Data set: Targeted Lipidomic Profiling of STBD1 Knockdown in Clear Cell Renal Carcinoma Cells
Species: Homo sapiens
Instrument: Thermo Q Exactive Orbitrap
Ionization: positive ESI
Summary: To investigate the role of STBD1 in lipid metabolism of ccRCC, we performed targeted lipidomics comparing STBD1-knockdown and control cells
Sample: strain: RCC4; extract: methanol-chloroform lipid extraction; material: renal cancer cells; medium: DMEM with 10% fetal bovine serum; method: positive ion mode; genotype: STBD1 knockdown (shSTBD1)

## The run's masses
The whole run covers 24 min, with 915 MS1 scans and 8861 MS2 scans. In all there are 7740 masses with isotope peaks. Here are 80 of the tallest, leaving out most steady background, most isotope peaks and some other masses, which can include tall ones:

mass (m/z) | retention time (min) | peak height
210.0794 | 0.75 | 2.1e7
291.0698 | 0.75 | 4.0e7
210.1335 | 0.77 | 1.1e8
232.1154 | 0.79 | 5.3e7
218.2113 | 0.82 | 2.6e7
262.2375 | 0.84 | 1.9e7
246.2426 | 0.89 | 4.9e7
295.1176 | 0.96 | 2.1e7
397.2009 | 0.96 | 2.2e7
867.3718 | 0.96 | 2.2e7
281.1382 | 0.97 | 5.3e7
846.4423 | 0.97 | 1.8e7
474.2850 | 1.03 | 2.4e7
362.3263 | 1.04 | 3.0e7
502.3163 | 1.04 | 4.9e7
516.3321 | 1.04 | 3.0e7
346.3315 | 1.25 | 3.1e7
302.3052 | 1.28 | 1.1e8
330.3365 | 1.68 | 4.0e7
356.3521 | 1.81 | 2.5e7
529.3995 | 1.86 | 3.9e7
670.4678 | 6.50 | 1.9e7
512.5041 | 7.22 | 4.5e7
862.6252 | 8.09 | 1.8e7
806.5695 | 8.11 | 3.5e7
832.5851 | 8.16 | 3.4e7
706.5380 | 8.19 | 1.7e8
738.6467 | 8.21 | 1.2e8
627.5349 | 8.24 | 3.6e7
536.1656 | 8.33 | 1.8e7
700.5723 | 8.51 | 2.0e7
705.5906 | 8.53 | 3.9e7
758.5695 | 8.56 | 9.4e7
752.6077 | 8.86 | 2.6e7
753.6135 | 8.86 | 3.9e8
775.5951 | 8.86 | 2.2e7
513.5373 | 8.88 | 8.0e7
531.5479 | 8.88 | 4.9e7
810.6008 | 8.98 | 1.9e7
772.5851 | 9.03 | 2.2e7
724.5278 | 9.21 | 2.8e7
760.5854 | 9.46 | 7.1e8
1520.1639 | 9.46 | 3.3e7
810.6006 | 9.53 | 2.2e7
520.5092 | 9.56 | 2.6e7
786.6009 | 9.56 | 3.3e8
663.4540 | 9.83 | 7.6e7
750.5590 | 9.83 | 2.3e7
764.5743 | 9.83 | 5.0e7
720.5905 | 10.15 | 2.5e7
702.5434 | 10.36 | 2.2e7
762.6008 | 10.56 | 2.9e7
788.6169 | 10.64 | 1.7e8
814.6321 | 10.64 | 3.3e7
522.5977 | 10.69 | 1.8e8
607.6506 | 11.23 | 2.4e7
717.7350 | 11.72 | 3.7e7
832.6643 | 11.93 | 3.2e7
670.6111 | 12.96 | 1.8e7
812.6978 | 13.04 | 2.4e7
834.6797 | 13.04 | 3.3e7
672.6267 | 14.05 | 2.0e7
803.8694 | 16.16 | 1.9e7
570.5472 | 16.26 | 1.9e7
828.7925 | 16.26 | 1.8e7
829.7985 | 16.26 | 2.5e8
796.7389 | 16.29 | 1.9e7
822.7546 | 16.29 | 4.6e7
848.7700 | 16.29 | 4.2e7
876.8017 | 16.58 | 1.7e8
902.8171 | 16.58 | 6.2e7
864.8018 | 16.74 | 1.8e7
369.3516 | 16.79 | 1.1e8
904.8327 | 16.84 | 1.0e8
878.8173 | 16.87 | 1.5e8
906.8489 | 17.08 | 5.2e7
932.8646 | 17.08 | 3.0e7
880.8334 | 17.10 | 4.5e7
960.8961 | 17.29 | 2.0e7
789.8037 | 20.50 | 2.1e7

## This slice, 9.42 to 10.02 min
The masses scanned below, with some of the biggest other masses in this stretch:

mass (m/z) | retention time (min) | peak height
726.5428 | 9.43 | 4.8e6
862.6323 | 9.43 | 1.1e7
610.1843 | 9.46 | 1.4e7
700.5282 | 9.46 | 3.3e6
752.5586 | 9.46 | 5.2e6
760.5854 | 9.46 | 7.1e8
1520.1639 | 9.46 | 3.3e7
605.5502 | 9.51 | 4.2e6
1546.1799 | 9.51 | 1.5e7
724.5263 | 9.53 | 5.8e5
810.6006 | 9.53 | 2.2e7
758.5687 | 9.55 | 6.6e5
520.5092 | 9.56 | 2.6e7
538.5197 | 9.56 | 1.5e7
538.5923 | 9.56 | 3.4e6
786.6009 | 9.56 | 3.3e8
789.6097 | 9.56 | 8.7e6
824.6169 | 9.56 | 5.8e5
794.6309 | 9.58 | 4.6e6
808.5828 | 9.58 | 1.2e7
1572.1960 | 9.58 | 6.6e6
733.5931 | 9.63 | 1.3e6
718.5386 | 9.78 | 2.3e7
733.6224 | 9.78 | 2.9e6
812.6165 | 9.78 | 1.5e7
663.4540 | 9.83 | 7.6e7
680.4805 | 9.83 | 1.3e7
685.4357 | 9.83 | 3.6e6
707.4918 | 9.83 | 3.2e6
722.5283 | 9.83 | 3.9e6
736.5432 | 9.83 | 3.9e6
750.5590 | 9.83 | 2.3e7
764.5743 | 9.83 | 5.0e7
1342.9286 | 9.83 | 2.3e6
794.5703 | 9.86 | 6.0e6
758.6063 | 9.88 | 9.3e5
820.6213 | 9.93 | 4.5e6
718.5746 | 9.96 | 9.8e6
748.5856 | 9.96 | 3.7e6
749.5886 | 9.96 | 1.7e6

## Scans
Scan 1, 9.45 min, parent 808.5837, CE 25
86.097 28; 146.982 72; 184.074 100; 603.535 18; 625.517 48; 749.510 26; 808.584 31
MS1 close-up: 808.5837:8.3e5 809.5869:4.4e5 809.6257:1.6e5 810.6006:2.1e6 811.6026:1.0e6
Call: Tentative composition C44H84NNaO8P+. Class: Glycerophospholipids.
Fragment ions:
808.584 precursor
603.535 C37H72NaO4+
146.982 C2H5NaO4P+
86.097 C5H12N+

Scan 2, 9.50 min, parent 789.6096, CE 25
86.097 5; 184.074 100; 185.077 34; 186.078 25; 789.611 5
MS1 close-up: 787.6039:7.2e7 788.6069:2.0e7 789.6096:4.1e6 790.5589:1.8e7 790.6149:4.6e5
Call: Tentative composition C43H86N2O8P+. Another ion of the same compound would help confirm this.
Fragment ions:
789.611 precursor
184.074 C5H15NO4P+
86.097 C5H12N+

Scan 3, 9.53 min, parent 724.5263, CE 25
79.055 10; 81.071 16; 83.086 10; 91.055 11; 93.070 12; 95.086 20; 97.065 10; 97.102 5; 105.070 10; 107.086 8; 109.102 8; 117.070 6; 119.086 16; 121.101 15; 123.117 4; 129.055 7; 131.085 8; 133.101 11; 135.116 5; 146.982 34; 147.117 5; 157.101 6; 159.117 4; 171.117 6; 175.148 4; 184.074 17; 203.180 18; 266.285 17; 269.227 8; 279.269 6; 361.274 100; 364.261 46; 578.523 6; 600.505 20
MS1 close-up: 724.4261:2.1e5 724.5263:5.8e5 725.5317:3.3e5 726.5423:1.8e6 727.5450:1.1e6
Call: Composition C41H75NO7P+; not identified further. Class: Glycerophospholipids.
Fragment ions:
279.269 C19H35O+
266.285 C18H36N+
203.180 C15H23+
184.074 C5H15NO4P+
171.117 C13H15+
159.117 C12H15+
157.101 C12H13+
147.117 C11H15+
133.101 C10H13+
131.085 C10H11+
129.055 C6H9O3+
123.117 C9H15+
121.101 C9H13+
119.086 C9H11+
117.070 C9H9+
109.102 C8H13+
107.086 C8H11+
105.070 C8H9+
97.102 C7H13+
97.065 C6H9O+
95.086 C7H11+
93.070 C7H9+
91.055 C7H7+
83.086 C6H11+
81.071 C6H9+
79.055 C6H7+

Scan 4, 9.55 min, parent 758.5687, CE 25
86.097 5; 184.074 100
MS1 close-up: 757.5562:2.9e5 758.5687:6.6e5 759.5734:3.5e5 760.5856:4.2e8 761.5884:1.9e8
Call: PC 34:2, C42H80NO8P, [M+H]+; phosphatidylcholine by its class-specific fragments.
Fragment ions:
184.074 C5H15NO4P+
86.097 C5H12N+

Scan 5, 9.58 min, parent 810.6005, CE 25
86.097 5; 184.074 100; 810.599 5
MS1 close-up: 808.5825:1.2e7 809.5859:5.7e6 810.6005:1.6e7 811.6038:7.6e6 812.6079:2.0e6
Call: Fragments are those of a phosphatidylcholine. Mass fits PC 38:4, C46H84NO8P, as [M+H]+.
Fragment ions:
810.599 precursor
184.074 C5H15NO4P+
86.097 C5H12N+

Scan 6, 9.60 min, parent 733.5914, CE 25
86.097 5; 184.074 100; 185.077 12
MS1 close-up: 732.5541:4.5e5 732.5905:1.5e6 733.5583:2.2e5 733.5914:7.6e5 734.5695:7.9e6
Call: [M+H]+ of PC O-33:1, C41H82NO7P. The selected precursor is its M+1 isotope peak.

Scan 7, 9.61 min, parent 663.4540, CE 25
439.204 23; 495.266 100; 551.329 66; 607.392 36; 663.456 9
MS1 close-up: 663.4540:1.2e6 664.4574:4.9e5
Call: Likely Tris(2,4-di-tert-butylphenyl)phosphate, CC(C)(C)c1ccc(OP(=O)(Oc2ccc(C(C)(C)C)cc2C(C)(C)C)Oc2ccc(C(C)(C)C)cc2C(C)(C)C)c(C(C)(C)C)c1 (C42H63O4P, [M+H]+).

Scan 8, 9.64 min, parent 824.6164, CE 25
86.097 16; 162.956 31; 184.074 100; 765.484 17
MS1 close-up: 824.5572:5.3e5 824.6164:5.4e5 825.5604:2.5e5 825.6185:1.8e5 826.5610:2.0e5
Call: Composition C47H87NO8P+; not identified further. Class: Glycerophospholipids.
Fragment ions:
184.074 C5H15NO4P+
86.097 C5H12N+

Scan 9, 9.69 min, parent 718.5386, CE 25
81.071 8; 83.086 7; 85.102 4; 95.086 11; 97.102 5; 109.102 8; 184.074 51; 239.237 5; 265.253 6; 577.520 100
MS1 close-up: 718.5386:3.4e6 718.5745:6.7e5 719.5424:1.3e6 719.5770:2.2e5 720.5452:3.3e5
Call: Composition C39H77NO8P+; not identified further.

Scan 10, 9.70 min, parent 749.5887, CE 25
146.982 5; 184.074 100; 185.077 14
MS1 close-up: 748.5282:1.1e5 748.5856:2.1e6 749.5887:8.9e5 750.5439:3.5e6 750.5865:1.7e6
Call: [M+H]+ of PC 33:0, C41H82NO8P. The selected precursor is its M+1 isotope peak.

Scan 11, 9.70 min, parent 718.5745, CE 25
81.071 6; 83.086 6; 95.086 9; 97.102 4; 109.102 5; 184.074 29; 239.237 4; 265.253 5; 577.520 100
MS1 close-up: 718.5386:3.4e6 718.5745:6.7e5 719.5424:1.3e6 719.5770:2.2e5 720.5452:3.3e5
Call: Composition C40H81NO7P+; not identified further. This scan alone may not settle the call. The spectrum may be mixed.

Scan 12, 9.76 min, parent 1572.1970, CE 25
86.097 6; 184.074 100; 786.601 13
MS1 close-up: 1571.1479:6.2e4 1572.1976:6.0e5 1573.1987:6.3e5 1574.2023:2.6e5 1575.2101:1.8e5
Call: Tentatively the lipid PC 36:2 (C44H84NO8P, [2M+H]+). Another ion of the same compound would help confirm this.
Fragment ions:
184.074 C5H15NO4P+
86.097 C5H12N+

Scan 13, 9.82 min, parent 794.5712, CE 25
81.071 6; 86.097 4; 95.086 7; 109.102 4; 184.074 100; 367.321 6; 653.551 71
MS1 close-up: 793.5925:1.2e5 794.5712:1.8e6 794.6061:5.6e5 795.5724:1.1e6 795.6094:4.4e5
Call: Composition C45H81NO8P+; not identified further. Class: Glycerophospholipids.
Fragment ions:
184.074 C5H15NO4P+
109.102 C8H13+
95.086 C7H11+
86.097 C5H12N+
81.071 C6H9+

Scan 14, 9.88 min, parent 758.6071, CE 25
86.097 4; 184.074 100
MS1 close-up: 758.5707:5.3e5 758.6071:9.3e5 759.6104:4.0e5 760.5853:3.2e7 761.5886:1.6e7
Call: C43H85NO7P+; most likely C43H84NO7P as [M+H]+. No structure assigned.
Fragment ions:
184.074 C5H15NO4P+
86.097 C5H12N+

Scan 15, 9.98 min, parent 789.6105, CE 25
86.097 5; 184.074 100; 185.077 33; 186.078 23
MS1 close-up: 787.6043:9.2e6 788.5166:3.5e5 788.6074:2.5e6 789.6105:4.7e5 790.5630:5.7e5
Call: Tentative composition C43H86N2O8P+. Another ion of the same compound would help confirm this.
Fragment ions:
184.074 C5H15NO4P+
86.097 C5H12N+

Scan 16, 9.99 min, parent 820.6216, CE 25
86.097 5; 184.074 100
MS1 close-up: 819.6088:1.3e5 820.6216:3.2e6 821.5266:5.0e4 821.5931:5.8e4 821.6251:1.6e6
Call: C48H87NO7P+; most likely C48H86NO7P as [M+H]+. No structure assigned. Class: Glycerophospholipids.
Fragment ions:
184.074 C5H15NO4P+
86.097 C5H12N+

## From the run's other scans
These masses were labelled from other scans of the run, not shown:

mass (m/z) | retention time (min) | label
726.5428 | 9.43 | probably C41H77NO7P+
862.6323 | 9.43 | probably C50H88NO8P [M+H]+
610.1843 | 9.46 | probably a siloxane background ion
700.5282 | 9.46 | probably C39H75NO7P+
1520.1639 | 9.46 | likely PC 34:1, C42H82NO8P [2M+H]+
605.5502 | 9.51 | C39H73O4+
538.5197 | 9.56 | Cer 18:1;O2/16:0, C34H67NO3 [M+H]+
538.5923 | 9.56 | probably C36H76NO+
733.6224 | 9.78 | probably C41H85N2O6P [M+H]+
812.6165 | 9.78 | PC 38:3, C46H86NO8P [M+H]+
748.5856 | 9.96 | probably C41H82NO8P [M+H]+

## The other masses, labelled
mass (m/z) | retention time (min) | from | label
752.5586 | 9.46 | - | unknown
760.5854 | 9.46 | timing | probably [M+H]+ of the molecule that gives 1520.1639 (likely PC 34:1)
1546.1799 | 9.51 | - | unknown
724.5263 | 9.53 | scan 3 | C41H75NO7P+
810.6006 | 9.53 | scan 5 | PC 38:4, C46H84NO8P [M+H]+
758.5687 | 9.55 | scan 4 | PC 34:2, C42H80NO8P [M+H]+
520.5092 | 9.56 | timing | probably [M+H-H2O]+ of the molecule that gives 538.5197 (Cer 18:1;O2/16:0)
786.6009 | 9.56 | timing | probably [M+H]+ of the molecule that gives 1572.1960 (tentatively PC 36:2)
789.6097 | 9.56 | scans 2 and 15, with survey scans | probably an isotope peak of 786.6009, and not the ion that its scan alone suggests
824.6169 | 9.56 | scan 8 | C47H87NO8P+
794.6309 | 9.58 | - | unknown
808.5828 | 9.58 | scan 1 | tentatively C44H84NNaO8P+
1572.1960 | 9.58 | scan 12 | tentatively PC 36:2, C44H84NO8P [2M+H]+
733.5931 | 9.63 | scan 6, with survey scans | probably an isotope peak of 732.5901
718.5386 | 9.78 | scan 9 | probably C39H77NO8P+
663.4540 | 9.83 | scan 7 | likely Tris(2,4-di-tert-butylphenyl)phosphate, C42H63O4P [M+H]+, usually a lab contaminant
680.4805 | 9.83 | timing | probably [M+NH4]+ of the molecule that gives 663.4540 (likely Tris(2,4-di-tert-butylphenyl)phosphate), usually a lab contaminant
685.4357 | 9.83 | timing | probably [M+Na]+ of the molecule that gives 663.4540 (likely Tris(2,4-di-tert-butylphenyl)phosphate), usually a lab contaminant
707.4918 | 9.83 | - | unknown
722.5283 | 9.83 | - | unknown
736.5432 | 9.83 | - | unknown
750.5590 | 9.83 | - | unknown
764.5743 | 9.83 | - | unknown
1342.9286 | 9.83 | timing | probably [2M+NH4]+ of the molecule that gives 663.4540 (likely Tris(2,4-di-tert-butylphenyl)phosphate), usually a lab contaminant
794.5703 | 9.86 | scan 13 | C45H81NO8P+
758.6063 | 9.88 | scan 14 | probably C43H84NO7P [M+H]+
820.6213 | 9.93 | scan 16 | probably C48H86NO7P [M+H]+
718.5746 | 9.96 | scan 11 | probably C40H81NO7P+ (the spectrum may be mixed)
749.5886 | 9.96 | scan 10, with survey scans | probably an isotope peak of 748.5856

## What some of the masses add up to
- At 9.46 min, 2 masses probably come from one molecule, likely PC 34:1 (C42H82NO8P): 1520.1639 [2M+H]+ and 760.5854 [M+H]+.
- At 9.56 min, 2 masses probably come from one molecule, Cer 18:1;O2/16:0 (C34H67NO3): 538.5197 [M+H]+ and 520.5092 [M+H-H2O]+.
- At 9.58 min, 2 masses probably come from one molecule, tentatively PC 36:2 (C44H84NO8P): 1572.1960 [2M+H]+ and 786.6009 [M+H]+.
- At 9.83 min, 4 masses probably come from one molecule, likely Tris(2,4-di-tert-butylphenyl)phosphate (C42H63O4P), usually a lab contaminant: 663.4540 [M+H]+, 685.4357 [M+Na]+, 680.4805 [M+NH4]+ and 1342.9286 [2M+NH4]+.